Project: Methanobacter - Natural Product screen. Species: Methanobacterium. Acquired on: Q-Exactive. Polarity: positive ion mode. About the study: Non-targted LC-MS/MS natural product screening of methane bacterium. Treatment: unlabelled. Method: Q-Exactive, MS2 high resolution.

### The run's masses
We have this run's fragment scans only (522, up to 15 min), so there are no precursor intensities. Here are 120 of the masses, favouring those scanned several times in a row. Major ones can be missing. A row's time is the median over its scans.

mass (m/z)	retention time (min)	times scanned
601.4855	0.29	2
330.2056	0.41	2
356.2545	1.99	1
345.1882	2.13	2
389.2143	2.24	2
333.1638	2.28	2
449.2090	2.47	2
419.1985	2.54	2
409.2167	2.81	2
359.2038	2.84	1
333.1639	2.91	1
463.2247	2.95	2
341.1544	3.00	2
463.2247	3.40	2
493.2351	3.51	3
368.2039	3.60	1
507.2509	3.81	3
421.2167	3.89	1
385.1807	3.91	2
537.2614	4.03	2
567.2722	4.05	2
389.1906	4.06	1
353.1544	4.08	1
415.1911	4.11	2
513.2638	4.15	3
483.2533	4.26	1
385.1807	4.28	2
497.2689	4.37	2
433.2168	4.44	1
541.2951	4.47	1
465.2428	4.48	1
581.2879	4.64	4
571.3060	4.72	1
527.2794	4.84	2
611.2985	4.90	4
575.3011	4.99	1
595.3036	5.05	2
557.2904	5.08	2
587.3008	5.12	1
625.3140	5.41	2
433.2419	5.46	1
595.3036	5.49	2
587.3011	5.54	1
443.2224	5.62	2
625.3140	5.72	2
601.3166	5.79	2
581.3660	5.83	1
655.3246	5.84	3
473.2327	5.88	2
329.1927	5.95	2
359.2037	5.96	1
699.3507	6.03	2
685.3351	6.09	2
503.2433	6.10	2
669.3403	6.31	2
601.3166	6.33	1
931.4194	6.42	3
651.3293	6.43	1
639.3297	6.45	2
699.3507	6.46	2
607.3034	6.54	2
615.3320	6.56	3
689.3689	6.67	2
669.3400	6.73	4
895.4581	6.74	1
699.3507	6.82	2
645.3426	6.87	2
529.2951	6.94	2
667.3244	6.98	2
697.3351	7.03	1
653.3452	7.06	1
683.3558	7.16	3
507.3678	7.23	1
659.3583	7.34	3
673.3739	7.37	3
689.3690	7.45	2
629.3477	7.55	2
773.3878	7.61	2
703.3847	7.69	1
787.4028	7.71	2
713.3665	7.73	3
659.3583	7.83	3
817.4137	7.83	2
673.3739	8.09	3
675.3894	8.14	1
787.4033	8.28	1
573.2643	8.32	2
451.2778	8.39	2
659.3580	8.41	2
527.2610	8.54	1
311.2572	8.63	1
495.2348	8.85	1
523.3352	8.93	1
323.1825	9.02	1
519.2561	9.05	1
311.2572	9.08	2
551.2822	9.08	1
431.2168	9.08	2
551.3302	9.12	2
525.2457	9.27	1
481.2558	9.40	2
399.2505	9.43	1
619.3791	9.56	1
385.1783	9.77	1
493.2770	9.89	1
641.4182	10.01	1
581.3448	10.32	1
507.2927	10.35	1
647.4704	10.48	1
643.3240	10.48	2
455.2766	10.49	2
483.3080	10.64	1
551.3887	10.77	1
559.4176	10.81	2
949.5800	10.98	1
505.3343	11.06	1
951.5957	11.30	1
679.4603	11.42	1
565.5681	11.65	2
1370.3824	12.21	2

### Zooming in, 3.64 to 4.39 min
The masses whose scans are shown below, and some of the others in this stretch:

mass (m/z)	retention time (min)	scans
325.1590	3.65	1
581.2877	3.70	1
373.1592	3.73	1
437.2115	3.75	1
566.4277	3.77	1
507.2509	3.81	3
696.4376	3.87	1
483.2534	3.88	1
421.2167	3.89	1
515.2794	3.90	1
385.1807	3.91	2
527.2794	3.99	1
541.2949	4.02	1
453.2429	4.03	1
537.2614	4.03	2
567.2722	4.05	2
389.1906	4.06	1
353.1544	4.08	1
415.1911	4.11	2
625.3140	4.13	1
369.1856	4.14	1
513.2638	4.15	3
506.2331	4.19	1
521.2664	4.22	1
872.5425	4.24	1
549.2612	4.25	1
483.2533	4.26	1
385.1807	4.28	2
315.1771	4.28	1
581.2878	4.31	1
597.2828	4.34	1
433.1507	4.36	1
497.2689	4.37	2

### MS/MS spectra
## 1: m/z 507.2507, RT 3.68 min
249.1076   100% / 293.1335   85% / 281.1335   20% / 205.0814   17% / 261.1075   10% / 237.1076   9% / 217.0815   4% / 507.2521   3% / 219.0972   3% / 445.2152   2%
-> Candidate ion formulas, none certain: C26H39N2O6S+ 0.11. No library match.

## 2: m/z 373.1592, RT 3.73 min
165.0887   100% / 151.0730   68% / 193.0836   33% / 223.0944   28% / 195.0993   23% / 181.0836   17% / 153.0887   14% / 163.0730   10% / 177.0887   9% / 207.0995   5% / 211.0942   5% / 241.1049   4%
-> Candidate ion formulas, none certain: C19H26NaO6+ 0.09. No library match.

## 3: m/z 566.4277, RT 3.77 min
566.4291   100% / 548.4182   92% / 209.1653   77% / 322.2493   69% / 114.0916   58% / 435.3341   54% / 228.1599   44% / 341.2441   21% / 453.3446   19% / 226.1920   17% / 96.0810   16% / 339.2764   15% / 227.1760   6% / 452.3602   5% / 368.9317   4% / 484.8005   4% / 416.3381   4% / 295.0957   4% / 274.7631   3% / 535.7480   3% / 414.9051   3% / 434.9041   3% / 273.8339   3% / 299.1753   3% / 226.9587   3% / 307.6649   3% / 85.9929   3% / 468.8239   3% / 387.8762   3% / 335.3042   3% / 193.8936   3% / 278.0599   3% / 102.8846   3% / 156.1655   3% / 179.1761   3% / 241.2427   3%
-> Tentatively O=C1CCCCCNC(=O)CCCCCNC(=O)CCCCCNC(=O)CCCCCNC(=O)CCCCCN1 (C30H55N5O5, [M+H]+). (p = 0.57).
Fragment ions: 96.0810 = C6H10N+ | 114.0916 = C6H12NO+ | 209.1653 = C12H21N2O+ | 226.1920 = C12H24N3O+ | 227.1760 = C12H23N2O2+ | 228.1599 = C12H22NO3+ | 322.2493 = C18H32N3O2+ | 339.2764 = C18H35N4O2+ | 341.2441 = C18H33N2O4+ | 548.4182 = C30H54N5O4+ (H2O lost) | 566.4291 = C30H56N5O5+ precursor
Ranked candidates for C30H55N5O5 [M+H]+: O=C1CCCCCNC(=O)CCCCCNC(=O)CCCCCNC(=O)CCCCCNC(=O)CCCCCN1: 57% | not listed: 43%

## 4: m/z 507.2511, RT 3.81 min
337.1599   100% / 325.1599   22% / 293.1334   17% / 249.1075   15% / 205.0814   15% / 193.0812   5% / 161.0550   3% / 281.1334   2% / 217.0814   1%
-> Candidate ion formulas, none certain: C26H39N2O6S+ 0.17. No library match.

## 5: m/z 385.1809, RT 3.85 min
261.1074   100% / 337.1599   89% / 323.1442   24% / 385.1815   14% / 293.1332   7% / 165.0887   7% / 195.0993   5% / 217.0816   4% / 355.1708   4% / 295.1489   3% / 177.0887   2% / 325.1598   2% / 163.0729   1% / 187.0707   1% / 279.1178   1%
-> Best ion formula, uncertain: C13H26N6NaO6+. (p = 0.67).
Fragment ions: 293.1332 = C10H18N6NaO3+ (C3H8O3 lost) | 337.1599 = C12H22N6NaO4+ (CH4O2 lost) | 385.1815 = C13H26N6NaO6+ precursor
Ranked candidates for C13H26N6O6 [M+Na]+: COCN(COC)c1nc(N(CO)CO)nc(N(COC)COC)n1: 32% | COCN(CO)c1nc(N(CO)COC)nc(N(COC)COC)n1: 12% | not listed: 56%

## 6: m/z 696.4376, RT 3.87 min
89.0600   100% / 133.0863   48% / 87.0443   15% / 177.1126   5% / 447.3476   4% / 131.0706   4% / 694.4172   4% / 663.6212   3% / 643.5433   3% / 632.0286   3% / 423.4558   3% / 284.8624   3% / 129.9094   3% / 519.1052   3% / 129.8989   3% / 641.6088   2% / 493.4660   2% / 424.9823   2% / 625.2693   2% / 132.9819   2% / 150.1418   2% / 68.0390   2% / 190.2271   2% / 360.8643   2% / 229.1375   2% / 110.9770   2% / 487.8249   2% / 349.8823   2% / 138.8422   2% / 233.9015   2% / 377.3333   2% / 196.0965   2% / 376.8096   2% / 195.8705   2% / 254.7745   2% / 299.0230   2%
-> Likely HO-PEG15-OH, OCCOCCOCCOCCOCCOCCOCCOCCOCCOCCOCCOCCOCCOCCOCCO (C30H62O16, [M+NH4]+). (p = 0.85). Likely class: Organooxygen compounds.
Fragment ions: 87.0443 = C4H7O2+ | 89.0600 = C4H9O2+ | 131.0706 = C6H11O3+ | 133.0863 = C6H13O3+ | 177.1126 = C8H17O4+
Ranked candidates for C30H62O16 [M+NH4]+: HO-PEG15-OH, OCCOCCOCCOCCOCCOCCOCCOCCOCCOCCOCCOCCOCCOCCOCCO: 85% | not listed: 15%

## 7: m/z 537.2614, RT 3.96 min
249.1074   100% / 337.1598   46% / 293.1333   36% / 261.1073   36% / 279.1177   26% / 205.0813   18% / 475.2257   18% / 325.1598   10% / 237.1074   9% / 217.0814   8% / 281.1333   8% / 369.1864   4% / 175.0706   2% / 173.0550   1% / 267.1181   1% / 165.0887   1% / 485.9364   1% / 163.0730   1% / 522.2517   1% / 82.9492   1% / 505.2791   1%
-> Candidate ion formulas, none certain: C27H41N2O7S+ 0.14. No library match.

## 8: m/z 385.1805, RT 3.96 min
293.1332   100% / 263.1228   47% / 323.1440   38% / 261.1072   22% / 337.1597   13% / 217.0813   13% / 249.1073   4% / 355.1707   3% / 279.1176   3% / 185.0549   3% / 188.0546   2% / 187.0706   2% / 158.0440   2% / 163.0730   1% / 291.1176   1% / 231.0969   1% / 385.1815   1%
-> Tentatively COCN(CO)c1nc(N(CO)COC)nc(N(COC)COC)n1 (C13H26N6O6, [M+Na]+). (p = 0.53). Likely class: Organonitrogen compounds.
Fragment ions: 217.0813 = C8H13N2O5+ | 293.1332 = C10H18N6NaO3+ (C3H8O3 lost) | 337.1597 = C12H22N6NaO4+ (CH4O2 lost) | 385.1815 = C13H26N6NaO6+ precursor
Ranked candidates for C13H26N6O6 [M+Na]+: COCN(CO)c1nc(N(CO)COC)nc(N(COC)COC)n1: 53% | COCN(COC)c1nc(N(CO)CO)nc(N(COC)COC)n1: 10% | not listed: 37%

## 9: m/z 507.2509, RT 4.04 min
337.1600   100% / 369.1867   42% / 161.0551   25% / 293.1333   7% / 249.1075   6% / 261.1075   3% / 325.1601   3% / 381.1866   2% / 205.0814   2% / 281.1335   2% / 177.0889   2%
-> Candidate ion formulas, none certain: C26H39N2O6S+ 0.15. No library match.

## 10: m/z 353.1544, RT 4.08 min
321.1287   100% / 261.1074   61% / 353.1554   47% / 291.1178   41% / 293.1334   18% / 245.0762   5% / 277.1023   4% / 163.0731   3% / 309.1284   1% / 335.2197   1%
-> Losses from the precursor: CH4O to 321.1287, C2H4O2 to 293.1334. No formula scored well. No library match.

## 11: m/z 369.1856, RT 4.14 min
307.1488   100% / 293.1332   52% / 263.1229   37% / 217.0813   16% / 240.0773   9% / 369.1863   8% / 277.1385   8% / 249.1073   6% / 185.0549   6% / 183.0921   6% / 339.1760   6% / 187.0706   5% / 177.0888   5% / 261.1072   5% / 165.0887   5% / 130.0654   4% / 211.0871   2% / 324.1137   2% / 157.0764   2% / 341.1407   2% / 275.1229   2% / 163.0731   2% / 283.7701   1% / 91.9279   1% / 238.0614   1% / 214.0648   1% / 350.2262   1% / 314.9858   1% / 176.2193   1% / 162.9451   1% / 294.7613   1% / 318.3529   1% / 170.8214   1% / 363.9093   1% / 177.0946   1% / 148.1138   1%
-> Best ion formula, uncertain: C13H26N6NaO5+. (p = 0.58).
Fragment ions: 130.0654 = C9H8N+ | 217.0813 = C8H13N2O5+ | 249.1073 = C8H14N6NaO2+ | 263.1229 = C9H16N6NaO2+ | 293.1332 = C10H18N6NaO3+ (C3H8O2 lost) | 307.1488 = C11H20N6NaO3+ (C2H6O2 lost) | 339.1760 = C12H24N6NaO4+ (CH2O lost) | 369.1863 = C13H26N6NaO5+ precursor
Ranked candidates for C13H26N6O5 [M+Na]+: COCNc1nc(N(COC)COC)nc(N(COC)COC)n1: 31% | not listed: 69%

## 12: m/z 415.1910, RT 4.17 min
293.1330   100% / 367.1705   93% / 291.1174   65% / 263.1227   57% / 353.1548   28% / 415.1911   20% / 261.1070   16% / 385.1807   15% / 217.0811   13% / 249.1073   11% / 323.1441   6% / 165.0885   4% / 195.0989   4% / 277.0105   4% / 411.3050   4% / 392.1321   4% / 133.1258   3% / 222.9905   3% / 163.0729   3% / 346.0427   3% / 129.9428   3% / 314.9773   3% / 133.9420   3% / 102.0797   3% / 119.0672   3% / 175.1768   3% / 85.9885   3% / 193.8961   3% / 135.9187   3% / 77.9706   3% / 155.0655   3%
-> Best ion formula, uncertain: C14H28N6NaO7+. (p = 0.58).
Fragment ions: 367.1705 = C13H24N6NaO5+ (CH4O2 lost) | 385.1807 = C13H26N6NaO6+ (CH2O lost) | 415.1911 = C14H28N6NaO7+ precursor
Ranked candidates for C14H28N6O7 [M+Na]+: COCOCN(CO)c1nc(N(CO)COC)nc(N(COC)COC)n1: 12% | COCN(CO)c1nc(N(COC)COC)nc(N(COC)COCO)n1 (in silico): 9% | not listed: 79%

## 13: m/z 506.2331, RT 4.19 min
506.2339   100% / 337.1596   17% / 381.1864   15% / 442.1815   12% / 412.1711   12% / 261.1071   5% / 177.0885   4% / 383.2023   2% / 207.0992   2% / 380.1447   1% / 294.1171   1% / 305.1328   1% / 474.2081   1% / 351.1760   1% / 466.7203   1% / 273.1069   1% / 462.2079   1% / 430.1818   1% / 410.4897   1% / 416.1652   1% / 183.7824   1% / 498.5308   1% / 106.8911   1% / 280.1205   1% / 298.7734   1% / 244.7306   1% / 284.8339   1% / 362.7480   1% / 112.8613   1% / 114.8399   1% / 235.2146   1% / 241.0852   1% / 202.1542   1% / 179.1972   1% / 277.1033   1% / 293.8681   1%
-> Candidate ion formulas, none certain: C21H36N3O11+ 0.08. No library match.

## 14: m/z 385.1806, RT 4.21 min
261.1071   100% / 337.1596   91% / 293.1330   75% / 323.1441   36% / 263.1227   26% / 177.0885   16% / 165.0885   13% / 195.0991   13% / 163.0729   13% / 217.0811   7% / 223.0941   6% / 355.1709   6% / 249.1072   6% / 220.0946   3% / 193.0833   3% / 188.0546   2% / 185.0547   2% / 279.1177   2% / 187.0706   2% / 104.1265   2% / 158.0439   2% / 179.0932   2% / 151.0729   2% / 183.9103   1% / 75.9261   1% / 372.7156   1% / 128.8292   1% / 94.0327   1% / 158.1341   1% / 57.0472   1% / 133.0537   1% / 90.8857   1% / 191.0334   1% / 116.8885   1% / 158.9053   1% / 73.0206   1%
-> Best ion formula, uncertain: C13H26N6NaO6+. (p = 0.51).
Fragment ions: 217.0811 = C8H13N2O5+ | 293.1330 = C10H18N6NaO3+ (C3H8O3 lost) | 337.1596 = C12H22N6NaO4+ (CH4O2 lost) | 355.1709 = C12H24N6NaO5+ (CH2O lost)

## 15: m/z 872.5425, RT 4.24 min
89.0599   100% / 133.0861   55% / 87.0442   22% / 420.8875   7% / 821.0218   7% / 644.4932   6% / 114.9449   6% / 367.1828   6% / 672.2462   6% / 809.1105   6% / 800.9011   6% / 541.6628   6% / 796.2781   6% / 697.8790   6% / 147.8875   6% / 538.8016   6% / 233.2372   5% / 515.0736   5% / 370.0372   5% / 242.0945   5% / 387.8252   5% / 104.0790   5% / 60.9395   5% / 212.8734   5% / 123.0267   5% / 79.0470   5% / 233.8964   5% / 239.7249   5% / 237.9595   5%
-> Ion C38H82NO20+, likely [M+NH4]+ of C38H78O20; structure open. (p = 0.75). Likely class: Organooxygen compounds.
Fragment ions: 87.0442 = C4H7O2+ | 89.0599 = C4H9O2+ | 133.0861 = C6H13O3+ | 242.0945 = C18H12N+
Ranked candidates for C38H78O20 [M+NH4]+: OCCOCCOCCOCCOCCOCCOCCOCCOCCOCCOCCOCCOCCOCCOCCOCCOCCOCCOCCO: 48% | not listed: 52%

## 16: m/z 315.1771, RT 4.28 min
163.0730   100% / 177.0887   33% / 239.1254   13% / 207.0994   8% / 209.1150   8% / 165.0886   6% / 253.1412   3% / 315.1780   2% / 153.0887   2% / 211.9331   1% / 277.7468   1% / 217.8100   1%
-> No formula scored well. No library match.

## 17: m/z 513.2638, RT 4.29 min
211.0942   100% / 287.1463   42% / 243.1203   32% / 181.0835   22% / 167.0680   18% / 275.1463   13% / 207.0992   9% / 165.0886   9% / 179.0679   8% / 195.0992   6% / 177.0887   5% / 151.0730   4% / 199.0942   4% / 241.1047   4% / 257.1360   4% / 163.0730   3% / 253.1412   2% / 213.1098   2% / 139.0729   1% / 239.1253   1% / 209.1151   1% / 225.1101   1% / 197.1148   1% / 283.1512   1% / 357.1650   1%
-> Candidate ion formulas, none certain: C24H42NaO10+ 0.09. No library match.

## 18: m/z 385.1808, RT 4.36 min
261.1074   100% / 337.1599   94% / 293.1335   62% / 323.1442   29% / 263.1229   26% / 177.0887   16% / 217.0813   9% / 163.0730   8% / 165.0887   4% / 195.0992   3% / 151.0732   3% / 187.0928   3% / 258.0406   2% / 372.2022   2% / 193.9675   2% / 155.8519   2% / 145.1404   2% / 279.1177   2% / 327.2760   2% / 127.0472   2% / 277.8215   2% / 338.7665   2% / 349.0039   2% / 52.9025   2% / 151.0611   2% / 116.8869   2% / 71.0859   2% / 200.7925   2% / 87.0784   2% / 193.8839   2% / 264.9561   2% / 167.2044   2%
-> Best ion formula, uncertain: C13H26N6NaO6+. (p = 0.51).
Fragment ions: 217.0813 = C8H13N2O5+ | 337.1599 = C12H22N6NaO4+ (CH4O2 lost)

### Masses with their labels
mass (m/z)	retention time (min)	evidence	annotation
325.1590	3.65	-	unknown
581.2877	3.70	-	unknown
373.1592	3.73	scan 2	unknown
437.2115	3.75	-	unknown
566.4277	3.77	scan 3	tentatively O=C1CCCCCNC(=O)CCCCCNC(=O)CCCCCNC(=O)CCCCCNC(=O)CCCCCN1, C30H55N5O5 [M+H]+, usually a lab contaminant
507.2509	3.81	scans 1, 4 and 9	unknown
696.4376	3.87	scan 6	likely HO-PEG15-OH, C30H62O16 [M+NH4]+, usually a lab contaminant
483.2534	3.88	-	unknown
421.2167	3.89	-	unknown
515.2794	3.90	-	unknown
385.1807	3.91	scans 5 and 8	tentatively COCN(CO)c1nc(N(CO)COC)nc(N(COC)COC)n1, C13H26N6O6 [M+Na]+, usually a lab contaminant
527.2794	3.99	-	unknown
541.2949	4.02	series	likely a PEG-type polymer or detergent, one of a series with steps of C2H4O
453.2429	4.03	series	likely a PEG-type polymer or detergent, one of a series with steps of C2H4O
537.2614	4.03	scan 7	unknown
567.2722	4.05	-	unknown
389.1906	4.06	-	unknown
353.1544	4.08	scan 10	unknown
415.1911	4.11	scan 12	tentatively C14H28N6NaO7+
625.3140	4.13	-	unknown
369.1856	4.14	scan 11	tentatively C13H26N6NaO5+
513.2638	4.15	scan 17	unknown
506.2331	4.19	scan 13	unknown
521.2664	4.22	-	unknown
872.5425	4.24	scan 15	probably C38H78O20 [M+NH4]+
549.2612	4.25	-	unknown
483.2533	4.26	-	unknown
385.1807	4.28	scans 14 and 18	tentatively C13H26N6NaO6+
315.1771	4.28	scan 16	unknown
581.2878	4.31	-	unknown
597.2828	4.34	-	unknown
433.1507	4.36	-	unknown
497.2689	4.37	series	likely a PEG-type polymer or detergent, one of a series with steps of C2H4O